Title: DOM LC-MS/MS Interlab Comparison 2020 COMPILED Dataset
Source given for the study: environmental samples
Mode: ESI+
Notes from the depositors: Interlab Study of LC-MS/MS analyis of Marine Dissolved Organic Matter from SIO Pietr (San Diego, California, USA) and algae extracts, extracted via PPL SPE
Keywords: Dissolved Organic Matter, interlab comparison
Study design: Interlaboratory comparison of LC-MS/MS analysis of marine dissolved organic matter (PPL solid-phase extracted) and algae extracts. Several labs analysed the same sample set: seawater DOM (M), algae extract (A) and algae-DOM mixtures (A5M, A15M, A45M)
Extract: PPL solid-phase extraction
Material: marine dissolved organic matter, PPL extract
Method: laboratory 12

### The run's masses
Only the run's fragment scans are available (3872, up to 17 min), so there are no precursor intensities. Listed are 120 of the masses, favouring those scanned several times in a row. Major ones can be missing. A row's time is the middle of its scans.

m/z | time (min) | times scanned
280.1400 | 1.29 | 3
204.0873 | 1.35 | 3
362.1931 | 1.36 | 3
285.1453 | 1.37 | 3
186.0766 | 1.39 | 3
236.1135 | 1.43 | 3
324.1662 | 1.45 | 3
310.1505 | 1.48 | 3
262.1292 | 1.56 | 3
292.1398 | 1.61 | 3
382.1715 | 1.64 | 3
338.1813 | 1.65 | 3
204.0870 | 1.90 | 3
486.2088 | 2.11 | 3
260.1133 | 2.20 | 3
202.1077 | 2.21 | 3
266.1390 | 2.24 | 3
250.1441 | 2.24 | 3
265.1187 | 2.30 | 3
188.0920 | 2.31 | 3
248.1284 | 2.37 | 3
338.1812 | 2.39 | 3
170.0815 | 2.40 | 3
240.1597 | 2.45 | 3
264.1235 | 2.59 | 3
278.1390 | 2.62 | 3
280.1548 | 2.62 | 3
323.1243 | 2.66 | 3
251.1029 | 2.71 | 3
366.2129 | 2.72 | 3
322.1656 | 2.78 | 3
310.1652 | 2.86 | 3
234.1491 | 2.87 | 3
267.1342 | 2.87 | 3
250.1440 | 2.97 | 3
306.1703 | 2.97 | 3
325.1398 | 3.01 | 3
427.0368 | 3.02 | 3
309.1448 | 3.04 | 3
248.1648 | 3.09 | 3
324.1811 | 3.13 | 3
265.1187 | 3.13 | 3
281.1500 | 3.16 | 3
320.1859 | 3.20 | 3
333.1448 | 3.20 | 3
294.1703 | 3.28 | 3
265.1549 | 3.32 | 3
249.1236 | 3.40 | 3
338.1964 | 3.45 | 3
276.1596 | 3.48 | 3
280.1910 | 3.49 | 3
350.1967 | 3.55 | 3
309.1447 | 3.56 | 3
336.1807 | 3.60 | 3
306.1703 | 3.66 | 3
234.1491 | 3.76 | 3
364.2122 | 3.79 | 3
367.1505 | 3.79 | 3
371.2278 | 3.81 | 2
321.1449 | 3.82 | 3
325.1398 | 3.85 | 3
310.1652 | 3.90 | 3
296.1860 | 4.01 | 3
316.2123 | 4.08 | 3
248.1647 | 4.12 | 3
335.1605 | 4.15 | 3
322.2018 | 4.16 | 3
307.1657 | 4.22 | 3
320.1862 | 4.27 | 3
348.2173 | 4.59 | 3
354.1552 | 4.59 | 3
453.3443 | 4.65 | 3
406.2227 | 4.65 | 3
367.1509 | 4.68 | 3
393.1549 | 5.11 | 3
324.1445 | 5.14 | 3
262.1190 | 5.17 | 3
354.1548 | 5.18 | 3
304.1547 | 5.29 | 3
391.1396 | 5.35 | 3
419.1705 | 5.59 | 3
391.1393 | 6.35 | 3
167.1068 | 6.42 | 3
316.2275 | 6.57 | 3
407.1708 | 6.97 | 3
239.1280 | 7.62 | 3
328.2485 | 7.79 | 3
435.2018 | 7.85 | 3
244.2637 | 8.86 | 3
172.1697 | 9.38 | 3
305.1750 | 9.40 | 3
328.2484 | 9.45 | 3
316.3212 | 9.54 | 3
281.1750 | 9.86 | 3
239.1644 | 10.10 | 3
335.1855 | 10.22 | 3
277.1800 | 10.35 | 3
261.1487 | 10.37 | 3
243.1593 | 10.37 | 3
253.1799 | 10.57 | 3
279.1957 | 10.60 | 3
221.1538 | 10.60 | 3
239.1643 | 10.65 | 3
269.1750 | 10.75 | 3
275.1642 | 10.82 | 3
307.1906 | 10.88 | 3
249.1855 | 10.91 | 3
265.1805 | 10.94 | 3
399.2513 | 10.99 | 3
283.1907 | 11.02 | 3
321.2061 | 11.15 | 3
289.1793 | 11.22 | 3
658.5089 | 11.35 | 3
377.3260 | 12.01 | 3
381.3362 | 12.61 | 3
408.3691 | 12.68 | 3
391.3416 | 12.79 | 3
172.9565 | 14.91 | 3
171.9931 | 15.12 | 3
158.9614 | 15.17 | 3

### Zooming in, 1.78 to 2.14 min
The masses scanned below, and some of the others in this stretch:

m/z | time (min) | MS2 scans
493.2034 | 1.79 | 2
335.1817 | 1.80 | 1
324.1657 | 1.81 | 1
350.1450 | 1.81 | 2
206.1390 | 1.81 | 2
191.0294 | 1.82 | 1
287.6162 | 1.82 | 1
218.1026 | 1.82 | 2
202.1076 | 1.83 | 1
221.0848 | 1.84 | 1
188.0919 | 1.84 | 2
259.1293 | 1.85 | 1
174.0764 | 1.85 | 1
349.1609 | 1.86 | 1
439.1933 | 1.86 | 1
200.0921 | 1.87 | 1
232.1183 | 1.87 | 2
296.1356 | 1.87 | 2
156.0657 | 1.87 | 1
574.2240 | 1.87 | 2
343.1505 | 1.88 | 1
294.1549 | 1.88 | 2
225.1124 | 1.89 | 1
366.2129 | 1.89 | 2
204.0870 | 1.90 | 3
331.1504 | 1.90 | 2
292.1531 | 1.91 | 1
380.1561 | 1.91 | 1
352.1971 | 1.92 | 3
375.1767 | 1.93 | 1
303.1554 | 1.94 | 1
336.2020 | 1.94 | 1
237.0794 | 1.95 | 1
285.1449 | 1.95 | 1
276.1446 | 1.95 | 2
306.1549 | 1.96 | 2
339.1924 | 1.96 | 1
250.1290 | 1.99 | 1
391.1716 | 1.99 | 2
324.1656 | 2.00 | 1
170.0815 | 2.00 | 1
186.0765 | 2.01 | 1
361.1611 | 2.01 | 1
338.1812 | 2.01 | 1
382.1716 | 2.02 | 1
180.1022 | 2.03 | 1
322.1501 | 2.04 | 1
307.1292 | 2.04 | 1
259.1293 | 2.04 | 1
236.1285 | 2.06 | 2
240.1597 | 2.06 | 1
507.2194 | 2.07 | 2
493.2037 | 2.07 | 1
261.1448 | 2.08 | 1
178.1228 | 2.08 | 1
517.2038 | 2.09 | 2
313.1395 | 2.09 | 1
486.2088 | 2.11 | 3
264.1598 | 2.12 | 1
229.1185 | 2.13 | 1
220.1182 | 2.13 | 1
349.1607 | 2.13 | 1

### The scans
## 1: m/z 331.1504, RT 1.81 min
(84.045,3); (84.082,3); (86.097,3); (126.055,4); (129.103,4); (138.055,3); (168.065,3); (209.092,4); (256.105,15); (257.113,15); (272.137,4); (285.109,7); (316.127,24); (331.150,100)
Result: Ion C14H23N2O7+, likely [M+H]+ of C14H22N2O7; structure open.
Assigned peaks:
  84.045 = C4H6NO+
  84.082 = C5H10N+
  86.097 = C5H12N+
  126.055 = C6H8NO2+
  129.103 = C6H13N2O+
  138.055 = C7H8NO2+
  168.065 = C8H10NO3+
  209.092 = C10H13N2O3+
  256.105 = C11H16N2O5+•
  257.113 = C11H17N2O5+
  272.137 = C12H20N2O5+•
  285.109 = C12H17N2O6+
  316.127 = C13H20N2O7+•
  331.150 = C14H23N2O7+ (precursor)

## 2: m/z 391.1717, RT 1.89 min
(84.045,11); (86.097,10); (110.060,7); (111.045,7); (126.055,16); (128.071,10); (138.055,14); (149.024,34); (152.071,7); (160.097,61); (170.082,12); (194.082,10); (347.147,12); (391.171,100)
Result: Tentative formulas, best first: C16H27N2O9+ 0.67. Under C16H27N2O9+: assigned ions: 347.147 C14H23N2O8+, 194.082 C10H12NO3+, 170.082 C8H12NO3+, 160.097 C7H14NO3+, 152.071 C8H10NO2+, 149.024 C8H5O3+, 138.055 C7H8NO2+, 128.071 C6H10NO2+, 126.055 C6H8NO2+, 111.045 C6H7O2+, 110.060 C6H8NO+, 86.097 C5H12N+, 84.045 C4H6NO+.

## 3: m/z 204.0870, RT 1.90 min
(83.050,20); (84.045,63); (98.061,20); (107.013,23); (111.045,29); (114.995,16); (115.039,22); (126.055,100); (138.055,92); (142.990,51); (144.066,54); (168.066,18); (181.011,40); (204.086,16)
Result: The ion is C8H14NO5+.
Assigned peaks:
  83.050 = C5H7O+
  84.045 = C4H6NO+
  98.061 = C5H8NO+
  111.045 = C6H7O2+
  115.039 = C5H7O3+
  126.055 = C6H8NO2+
  138.055 = C7H8NO2+
  144.066 = C6H10NO3+
  168.066 = C8H10NO3+
  204.086 = C8H14NO5+ (precursor)

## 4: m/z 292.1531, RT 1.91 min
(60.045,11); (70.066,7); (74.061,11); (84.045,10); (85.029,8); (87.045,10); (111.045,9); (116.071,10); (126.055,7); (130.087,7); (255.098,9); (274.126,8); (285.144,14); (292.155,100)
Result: Tentative composition C16H22NO4+. This scan alone may not settle the call.
Ranked candidates for C16H21NO4 [M+H]+:
  O=C1CC2CC3C(=O)C4(O)N5CCCC13C4(C2)C(O)CC5, p=11%
  O=C1C=C2C(O)(CCCN3CCC4=CCC(O)CC423)CO1, p=4%
  something else, p=85%
Assigned peaks:
  60.045 = C2H6NO+
  70.066 = C4H8N+
  74.061 = C3H8NO+
  84.045 = C4H6NO+
  85.029 = C4H5O2+
  87.045 = C4H7O2+
  111.045 = C6H7O2+
  116.071 = C5H10NO2+
  126.055 = C6H8NO2+
  130.087 = C6H12NO2+
  292.155 = C16H22NO4+ (precursor)

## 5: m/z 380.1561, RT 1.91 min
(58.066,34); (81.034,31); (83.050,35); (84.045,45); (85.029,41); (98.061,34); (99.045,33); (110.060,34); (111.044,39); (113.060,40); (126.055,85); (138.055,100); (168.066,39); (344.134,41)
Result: Tentative composition C15H26NO10+.
Assigned peaks:
  58.066 = C3H8N+
  81.034 = C5H5O+
  83.050 = C5H7O+
  84.045 = C4H6NO+
  85.029 = C4H5O2+
  98.061 = C5H8NO+
  99.045 = C5H7O2+
  110.060 = C6H8NO+
  111.044 = C6H7O2+
  113.060 = C6H9O2+
  126.055 = C6H8NO2+
  138.055 = C7H8NO2+
  168.066 = C8H10NO3+
  344.134 = C15H22NO8+

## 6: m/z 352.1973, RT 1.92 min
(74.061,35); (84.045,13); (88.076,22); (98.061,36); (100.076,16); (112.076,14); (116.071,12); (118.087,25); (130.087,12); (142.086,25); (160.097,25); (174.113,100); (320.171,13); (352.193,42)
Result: The ion is C15H30NO8+. Class: Organooxygen compounds.
Assigned peaks:
  74.061 = C3H8NO+
  84.045 = C4H6NO+
  88.076 = C4H10NO+
  98.061 = C5H8NO+
  100.076 = C5H10NO+
  112.076 = C6H10NO+
  116.071 = C5H10NO2+
  118.087 = C5H12NO2+
  130.087 = C6H12NO2+
  142.086 = C7H12NO2+
  160.097 = C7H14NO3+
  174.113 = C8H16NO3+
  320.171 = C14H26NO7+

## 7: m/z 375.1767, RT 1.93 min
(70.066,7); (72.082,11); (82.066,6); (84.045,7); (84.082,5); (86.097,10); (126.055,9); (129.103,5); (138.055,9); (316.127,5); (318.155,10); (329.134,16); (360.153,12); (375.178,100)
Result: Ion C16H27N2O8+, likely [M+H]+ of C16H26N2O8; structure open. This scan alone may not settle the call.
Assigned peaks:
  70.066 = C4H8N+
  72.082 = C4H10N+
  82.066 = C5H8N+
  84.045 = C4H6NO+
  84.082 = C5H10N+
  86.097 = C5H12N+
  126.055 = C6H8NO2+
  129.103 = C6H13N2O+
  138.055 = C7H8NO2+
  316.127 = C13H20N2O7+•
  318.155 = C14H24NO7+
  329.134 = C14H21N2O7+
  360.153 = C15H24N2O8+•
  375.178 = C16H27N2O8+ (precursor)

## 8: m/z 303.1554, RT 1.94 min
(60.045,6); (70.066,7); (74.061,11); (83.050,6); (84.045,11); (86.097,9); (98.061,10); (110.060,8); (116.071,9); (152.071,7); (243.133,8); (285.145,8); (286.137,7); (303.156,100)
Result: The ion is C13H23N2O6+.
Assigned peaks:
  60.045 = C2H6NO+
  70.066 = C4H8N+
  74.061 = C3H8NO+
  83.050 = C5H7O+
  84.045 = C4H6NO+
  86.097 = C5H12N+
  98.061 = C5H8NO+
  110.060 = C6H8NO+
  116.071 = C5H10NO2+
  152.071 = C8H10NO2+
  243.133 = C11H19N2O4+
  285.145 = C13H21N2O5+
  303.156 = C13H23N2O6+ (precursor)

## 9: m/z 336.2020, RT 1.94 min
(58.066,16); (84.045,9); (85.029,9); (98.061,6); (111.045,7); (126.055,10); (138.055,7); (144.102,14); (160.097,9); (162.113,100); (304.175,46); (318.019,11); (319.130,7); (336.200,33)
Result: Ion C15H30NO7+, likely [M+H]+ of C15H29NO7; structure open.
Assigned peaks:
  58.066 = C3H8N+
  84.045 = C4H6NO+
  85.029 = C4H5O2+
  98.061 = C5H8NO+
  111.045 = C6H7O2+
  126.055 = C6H8NO2+
  138.055 = C7H8NO2+
  144.102 = C7H14NO2+
  160.097 = C7H14NO3+
  162.113 = C7H16NO3+
  304.175 = C14H26NO6+
  336.200 = C15H30NO7+ (precursor)

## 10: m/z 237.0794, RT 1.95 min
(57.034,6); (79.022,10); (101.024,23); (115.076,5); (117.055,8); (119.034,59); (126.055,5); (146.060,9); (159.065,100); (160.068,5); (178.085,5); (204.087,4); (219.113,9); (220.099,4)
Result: Tentative formulas, best first: C9H17O5S+ 0.72. The first would be C9H16O5S as [M+H]+. Under C9H17O5S+: peaks explained: 159.065 C7H11O4+, 119.034 C4H7O4+, 117.055 C5H9O3+, 115.076 C6H11O2+, 101.024 C4H5O3+, 79.022 C2H7OS+, 57.034 C3H5O+.

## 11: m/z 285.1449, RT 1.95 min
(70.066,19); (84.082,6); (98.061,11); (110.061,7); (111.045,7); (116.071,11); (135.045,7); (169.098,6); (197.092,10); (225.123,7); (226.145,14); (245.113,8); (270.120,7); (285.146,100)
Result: The ion is C13H21N2O5+. Class: Carboxylic acids and derivatives.
Assigned peaks:
  70.066 = C4H8N+
  84.082 = C5H10N+
  98.061 = C5H8NO+
  110.061 = C6H8NO+
  111.045 = C6H7O2+
  116.071 = C5H10NO2+
  135.045 = C8H7O2+
  169.098 = C8H13N2O2+
  226.145 = C12H20NO3+
  245.113 = C10H17N2O5+
  285.146 = C13H21N2O5+ (precursor)

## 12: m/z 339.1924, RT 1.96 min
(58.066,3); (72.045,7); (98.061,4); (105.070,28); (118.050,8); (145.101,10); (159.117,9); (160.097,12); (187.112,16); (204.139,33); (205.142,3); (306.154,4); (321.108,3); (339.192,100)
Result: Tentative formulas, best first: C17H27N2O5+ 0.87. The first would be C17H26N2O5 as [M+H]+. Under C17H27N2O5+: assigned product ions: 204.139 C13H18NO+, 187.112 C13H15O+, 160.097 C7H14NO3+, 159.117 C12H15+, 145.101 C11H13+, 118.050 C4H8NO3+, 105.070 C8H9+, 98.061 C5H8NO+, 72.045 C3H6NO+, 58.066 C3H8N+.

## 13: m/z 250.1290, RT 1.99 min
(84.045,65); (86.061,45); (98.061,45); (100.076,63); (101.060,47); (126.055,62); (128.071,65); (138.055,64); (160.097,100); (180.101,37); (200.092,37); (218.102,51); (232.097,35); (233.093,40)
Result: Ion C10H20NO6+, likely [M+H]+ of C10H19NO6; structure open.
Assigned peaks:
  84.045 = C4H6NO+
  86.061 = C4H8NO+
  98.061 = C5H8NO+
  100.076 = C5H10NO+
  101.060 = C5H9O2+
  126.055 = C6H8NO2+
  128.071 = C6H10NO2+
  138.055 = C7H8NO2+
  160.097 = C7H14NO3+
  200.092 = C9H14NO4+
  218.102 = C9H16NO5+

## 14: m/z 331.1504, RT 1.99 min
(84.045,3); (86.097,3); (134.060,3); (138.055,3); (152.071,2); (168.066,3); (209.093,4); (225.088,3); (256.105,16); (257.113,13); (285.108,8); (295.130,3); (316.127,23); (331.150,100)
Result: Ion C14H23N2O7+, likely [M+H]+ of C14H22N2O7; structure open.
Assigned peaks:
  84.045 = C4H6NO+
  86.097 = C5H12N+
  134.060 = C8H8NO+
  138.055 = C7H8NO2+
  152.071 = C8H10NO2+
  168.066 = C8H10NO3+
  209.093 = C10H13N2O3+
  225.088 = C10H13N2O4+
  256.105 = C11H16N2O5+•
  257.113 = C11H17N2O5+
  285.108 = C12H17N2O6+
  295.130 = C14H19N2O5+
  316.127 = C13H20N2O7+•
  331.150 = C14H23N2O7+ (precursor)

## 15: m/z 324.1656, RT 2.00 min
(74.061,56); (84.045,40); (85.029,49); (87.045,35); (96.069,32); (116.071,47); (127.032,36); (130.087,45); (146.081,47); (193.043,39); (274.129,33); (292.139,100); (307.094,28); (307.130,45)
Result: Ion C13H26NO8+, likely [M+H]+ of C13H25NO8; structure open.
Assigned peaks:
  74.061 = C3H8NO+
  84.045 = C4H6NO+
  85.029 = C4H5O2+
  87.045 = C4H7O2+
  116.071 = C5H10NO2+
  130.087 = C6H12NO2+
  146.081 = C6H12NO3+
  274.129 = C12H20NO6+
  292.139 = C12H22NO7+

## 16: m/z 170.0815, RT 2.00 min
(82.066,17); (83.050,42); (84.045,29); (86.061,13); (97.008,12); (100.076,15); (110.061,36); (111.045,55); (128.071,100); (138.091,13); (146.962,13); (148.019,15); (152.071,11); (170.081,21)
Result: The ion is C8H12NO3+.
Assigned peaks:
  82.066 = C5H8N+
  83.050 = C5H7O+
  84.045 = C4H6NO+
  86.061 = C4H8NO+
  100.076 = C5H10NO+
  110.061 = C6H8NO+
  111.045 = C6H7O2+
  128.071 = C6H10NO2+
  152.071 = C8H10NO2+
  170.081 = C8H12NO3+ (precursor)

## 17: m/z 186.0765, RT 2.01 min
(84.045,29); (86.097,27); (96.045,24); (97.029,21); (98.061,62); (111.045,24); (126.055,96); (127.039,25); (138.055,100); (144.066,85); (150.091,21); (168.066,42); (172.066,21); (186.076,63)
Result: The ion is C8H12NO4+.
Assigned peaks:
  84.045 = C4H6NO+
  86.097 = C5H12N+
  96.045 = C5H6NO+
  97.029 = C5H5O2+
  98.061 = C5H8NO+
  111.045 = C6H7O2+
  126.055 = C6H8NO2+
  127.039 = C6H7O3+
  138.055 = C7H8NO2+
  144.066 = C6H10NO3+
  168.066 = C8H10NO3+
  186.076 = C8H12NO4+ (precursor)

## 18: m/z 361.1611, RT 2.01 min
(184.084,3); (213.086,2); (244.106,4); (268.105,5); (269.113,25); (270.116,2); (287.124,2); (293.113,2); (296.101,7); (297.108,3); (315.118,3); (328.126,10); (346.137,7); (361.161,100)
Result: Ion C15H25N2O8+, likely [M+H]+ of C15H24N2O8; structure open. Class: Carboxylic acids and derivatives.
Assigned peaks:
  184.084 = C8H12N2O3+•
  244.106 = C10H16N2O5+•
  268.105 = C12H16N2O5+•
  269.113 = C12H17N2O5+
  287.124 = C12H19N2O6+
  293.113 = C14H17N2O5+
  296.101 = C13H16N2O6+•
  297.108 = C13H17N2O6+
  328.126 = C14H20N2O7+•
  346.137 = C14H22N2O8+•
  361.161 = C15H25N2O8+ (precursor)

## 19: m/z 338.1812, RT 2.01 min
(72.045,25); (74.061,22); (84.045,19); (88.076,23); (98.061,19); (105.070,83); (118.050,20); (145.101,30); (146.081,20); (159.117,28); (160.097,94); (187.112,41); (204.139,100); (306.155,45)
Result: The ion is C14H28NO8+. Class: Organooxygen compounds.
Assigned peaks:
  72.045 = C3H6NO+
  74.061 = C3H8NO+
  84.045 = C4H6NO+
  88.076 = C4H10NO+
  98.061 = C5H8NO+
  105.070 = C8H9+
  118.050 = C4H8NO3+
  145.101 = C11H13+
  146.081 = C6H12NO3+
  159.117 = C12H15+
  160.097 = C7H14NO3+
  187.112 = C13H15O+
  204.139 = C13H18NO+
  306.155 = C13H24NO7+

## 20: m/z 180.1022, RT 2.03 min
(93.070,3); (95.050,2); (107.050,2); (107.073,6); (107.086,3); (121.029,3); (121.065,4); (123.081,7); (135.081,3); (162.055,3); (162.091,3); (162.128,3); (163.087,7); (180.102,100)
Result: Ion C10H14NO2+, likely [M+H]+ of C10H13NO2; structure open.
Assigned peaks:
  93.070 = C7H9+
  95.050 = C6H7O+
  107.050 = C7H7O+
  107.073 = C7H9N+•
  107.086 = C8H11+
  121.029 = C7H5O2+
  121.065 = C8H9O+
  135.081 = C9H11O+
  162.091 = C10H12NO+
  180.102 = C10H14NO2+ (precursor)

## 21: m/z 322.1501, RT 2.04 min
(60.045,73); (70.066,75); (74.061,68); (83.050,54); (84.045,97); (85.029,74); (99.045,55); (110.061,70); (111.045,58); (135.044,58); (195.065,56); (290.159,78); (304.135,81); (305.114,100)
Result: Tentative composition C13H24NO8+.
Assigned peaks:
  60.045 = C2H6NO+
  70.066 = C4H8N+
  74.061 = C3H8NO+
  83.050 = C5H7O+
  84.045 = C4H6NO+
  85.029 = C4H5O2+
  99.045 = C5H7O2+
  110.061 = C6H8NO+
  111.045 = C6H7O2+
  135.044 = C8H7O2+
  195.065 = C10H11O4+

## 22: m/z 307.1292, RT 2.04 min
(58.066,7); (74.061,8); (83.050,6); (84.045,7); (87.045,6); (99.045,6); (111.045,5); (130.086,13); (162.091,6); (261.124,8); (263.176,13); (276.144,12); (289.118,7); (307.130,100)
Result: Tentative composition C15H19N2O5+.
Assigned peaks:
  58.066 = C3H8N+
  74.061 = C3H8NO+
  83.050 = C5H7O+
  84.045 = C4H6NO+
  87.045 = C4H7O2+
  99.045 = C5H7O2+
  111.045 = C6H7O2+
  130.086 = C6H12NO2+
  162.091 = C10H12NO+
  261.124 = C14H17N2O3+
  289.118 = C15H17N2O4+
  307.130 = C15H19N2O5+ (precursor)

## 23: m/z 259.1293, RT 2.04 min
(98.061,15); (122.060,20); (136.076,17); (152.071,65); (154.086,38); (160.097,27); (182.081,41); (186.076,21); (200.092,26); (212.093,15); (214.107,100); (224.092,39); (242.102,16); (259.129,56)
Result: The ion is C11H19N2O5+.
Assigned peaks:
  98.061 = C5H8NO+
  122.060 = C7H8NO+
  136.076 = C8H10NO+
  152.071 = C8H10NO2+
  154.086 = C8H12NO2+
  160.097 = C7H14NO3+
  182.081 = C9H12NO3+
  186.076 = C8H12NO4+
  200.092 = C9H14NO4+
  212.093 = C10H14NO4+
  214.107 = C10H16NO4+
  224.092 = C11H14NO4+
  242.102 = C11H16NO5+
  259.129 = C11H19N2O5+ (precursor)

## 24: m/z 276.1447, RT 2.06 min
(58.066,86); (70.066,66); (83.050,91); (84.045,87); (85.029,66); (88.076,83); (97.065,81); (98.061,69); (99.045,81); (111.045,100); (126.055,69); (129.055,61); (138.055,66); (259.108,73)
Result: The ion is C12H22NO6+.
Assigned peaks:
  58.066 = C3H8N+
  70.066 = C4H8N+
  83.050 = C5H7O+
  84.045 = C4H6NO+
  85.029 = C4H5O2+
  88.076 = C4H10NO+
  97.065 = C6H9O+
  98.061 = C5H8NO+
  99.045 = C5H7O2+
  111.045 = C6H7O2+
  126.055 = C6H8NO2+
  129.055 = C6H9O3+
  138.055 = C7H8NO2+

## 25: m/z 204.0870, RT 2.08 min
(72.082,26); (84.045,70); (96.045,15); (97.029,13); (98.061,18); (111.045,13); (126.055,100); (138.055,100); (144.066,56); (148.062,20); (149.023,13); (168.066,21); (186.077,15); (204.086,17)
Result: [M+H-H2O]+ of C8H15NO6; probably N-acetylglucosamine, CC(=O)NC1C(O)OC(CO)C(O)C1O or a near isomer. Class: Organooxygen compounds.
Ranked candidates for C8H15NO6 [M+H-H2O]+:
  N-acetylglucosamine, CC(=O)NC1C(O)OC(CO)C(O)C1O, p=44%
  N-Acetyl-D-Mannosamine, CC(=O)NC(C=O)C(O)C(O)C(O)CO, p=5%
  something else, p=51%
Assigned peaks:
  72.082 = C4H10N+
  84.045 = C4H6NO+
  96.045 = C5H6NO+
  97.029 = C5H5O2+
  98.061 = C5H8NO+
  111.045 = C6H7O2+
  126.055 = C6H8NO2+
  138.055 = C7H8NO2+
  144.066 = C6H10NO3+
  148.062 = C5H10NO4+
  168.066 = C8H10NO3+
  186.077 = C8H12NO4+
  204.086 = C8H14NO5+ (precursor)

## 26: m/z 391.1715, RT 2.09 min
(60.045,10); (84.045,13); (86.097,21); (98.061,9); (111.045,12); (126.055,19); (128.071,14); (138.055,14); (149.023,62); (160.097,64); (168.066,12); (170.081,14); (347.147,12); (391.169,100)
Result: Tentative formulas, best first: C16H27N2O9+ 0.62. Under C16H27N2O9+: fragments: 347.147 C14H23N2O8+, 170.081 C8H12NO3+, 168.066 C8H10NO3+, 160.097 C7H14NO3+, 149.023 C8H5O3+, 138.055 C7H8NO2+, 128.071 C6H10NO2+, 126.055 C6H8NO2+, 111.045 C6H7O2+, 98.061 C5H8NO+, 86.097 C5H12N+, 84.045 C4H6NO+, 60.045 C2H6NO+.

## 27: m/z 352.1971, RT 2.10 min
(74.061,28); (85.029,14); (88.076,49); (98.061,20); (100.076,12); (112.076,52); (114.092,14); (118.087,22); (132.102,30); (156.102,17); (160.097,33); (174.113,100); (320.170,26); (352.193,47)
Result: Ion C15H30NO8+, likely [M+H]+ of C15H29NO8; structure open. Class: Organooxygen compounds.
Assigned peaks:
  74.061 = C3H8NO+
  85.029 = C4H5O2+
  88.076 = C4H10NO+
  98.061 = C5H8NO+
  100.076 = C5H10NO+
  112.076 = C6H10NO+
  114.092 = C6H12NO+
  118.087 = C5H12NO2+
  132.102 = C6H14NO2+
  156.102 = C8H14NO2+
  160.097 = C7H14NO3+
  174.113 = C8H16NO3+
  320.170 = C14H26NO7+

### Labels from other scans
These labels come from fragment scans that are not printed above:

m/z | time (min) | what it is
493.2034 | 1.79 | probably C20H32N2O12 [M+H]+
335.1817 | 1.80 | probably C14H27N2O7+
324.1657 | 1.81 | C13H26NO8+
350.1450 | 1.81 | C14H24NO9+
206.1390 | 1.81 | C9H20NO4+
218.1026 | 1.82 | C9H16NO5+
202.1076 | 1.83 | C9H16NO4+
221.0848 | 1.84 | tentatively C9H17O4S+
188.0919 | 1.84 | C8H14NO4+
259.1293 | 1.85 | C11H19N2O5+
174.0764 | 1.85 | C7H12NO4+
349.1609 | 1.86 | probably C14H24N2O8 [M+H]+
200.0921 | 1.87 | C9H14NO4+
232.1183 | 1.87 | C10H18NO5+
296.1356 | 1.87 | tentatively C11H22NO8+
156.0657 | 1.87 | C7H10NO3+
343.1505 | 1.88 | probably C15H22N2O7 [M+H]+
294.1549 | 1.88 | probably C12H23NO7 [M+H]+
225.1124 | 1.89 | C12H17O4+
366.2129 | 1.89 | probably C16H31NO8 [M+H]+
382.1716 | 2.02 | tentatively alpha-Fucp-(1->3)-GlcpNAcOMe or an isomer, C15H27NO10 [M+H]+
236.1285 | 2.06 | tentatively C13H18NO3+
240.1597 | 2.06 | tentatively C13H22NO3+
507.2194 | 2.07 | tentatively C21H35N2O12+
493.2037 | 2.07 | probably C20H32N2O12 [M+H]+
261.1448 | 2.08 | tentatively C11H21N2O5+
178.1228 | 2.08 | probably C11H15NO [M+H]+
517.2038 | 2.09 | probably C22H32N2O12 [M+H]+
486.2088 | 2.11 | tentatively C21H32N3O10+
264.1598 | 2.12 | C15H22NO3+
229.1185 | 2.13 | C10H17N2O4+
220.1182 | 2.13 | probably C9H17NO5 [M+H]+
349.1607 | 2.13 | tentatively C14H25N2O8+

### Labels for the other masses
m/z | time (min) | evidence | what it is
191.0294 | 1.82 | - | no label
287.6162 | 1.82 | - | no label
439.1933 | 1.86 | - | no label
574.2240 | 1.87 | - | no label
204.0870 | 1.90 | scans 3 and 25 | likely N-acetylglucosamine or an isomer, C8H15NO6 [M+H-H2O]+
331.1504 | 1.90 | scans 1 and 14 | probably C14H22N2O7 [M+H]+
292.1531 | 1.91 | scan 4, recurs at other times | tentatively C16H22NO4+ (perhaps background, or a peak's tail)
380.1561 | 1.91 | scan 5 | tentatively C15H26NO10+
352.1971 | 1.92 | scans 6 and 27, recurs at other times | probably C15H29NO8 [M+H]+ (perhaps background, or a peak's tail)
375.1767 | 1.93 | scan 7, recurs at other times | probably C16H26N2O8 [M+H]+ (perhaps background, or a peak's tail)
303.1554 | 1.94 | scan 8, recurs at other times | C13H23N2O6+ (perhaps background, or a peak's tail)
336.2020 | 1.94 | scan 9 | probably C15H29NO7 [M+H]+
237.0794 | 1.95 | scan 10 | no label
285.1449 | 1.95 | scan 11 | C13H21N2O5+
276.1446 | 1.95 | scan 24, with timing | probably [M+H-H2O]+ of the molecule that gives 294.1549 (C12H23NO7)
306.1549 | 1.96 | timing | probably [M+H-H2O]+ of the molecule that gives 324.1656 (C13H25NO8)
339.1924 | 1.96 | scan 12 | no label
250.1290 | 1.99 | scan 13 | probably C10H19NO6 [M+H]+
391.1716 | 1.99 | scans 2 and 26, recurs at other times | no label (perhaps background, or a peak's tail)
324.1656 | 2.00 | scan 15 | probably C13H25NO8 [M+H]+
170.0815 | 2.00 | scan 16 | C8H12NO3+
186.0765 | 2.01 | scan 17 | C8H12NO4+
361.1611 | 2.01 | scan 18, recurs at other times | probably C15H24N2O8 [M+H]+ (perhaps background, or a peak's tail)
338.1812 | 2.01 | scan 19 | C14H28NO8+
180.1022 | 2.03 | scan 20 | probably C10H13NO2 [M+H]+
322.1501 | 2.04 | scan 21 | tentatively C13H24NO8+
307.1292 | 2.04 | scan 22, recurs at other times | tentatively C15H19N2O5+ (perhaps background, or a peak's tail)
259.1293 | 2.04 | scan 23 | C11H19N2O5+
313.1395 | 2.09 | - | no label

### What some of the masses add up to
- At 1.88 min, 2 masses probably come from one molecule, C12H23NO7: 294.1549 [M+H]+ and 276.1446 [M+H-H2O]+.
- At 2.00 min, 2 masses probably come from one molecule, C13H25NO8: 324.1656 [M+H]+ and 306.1549 [M+H-H2O]+.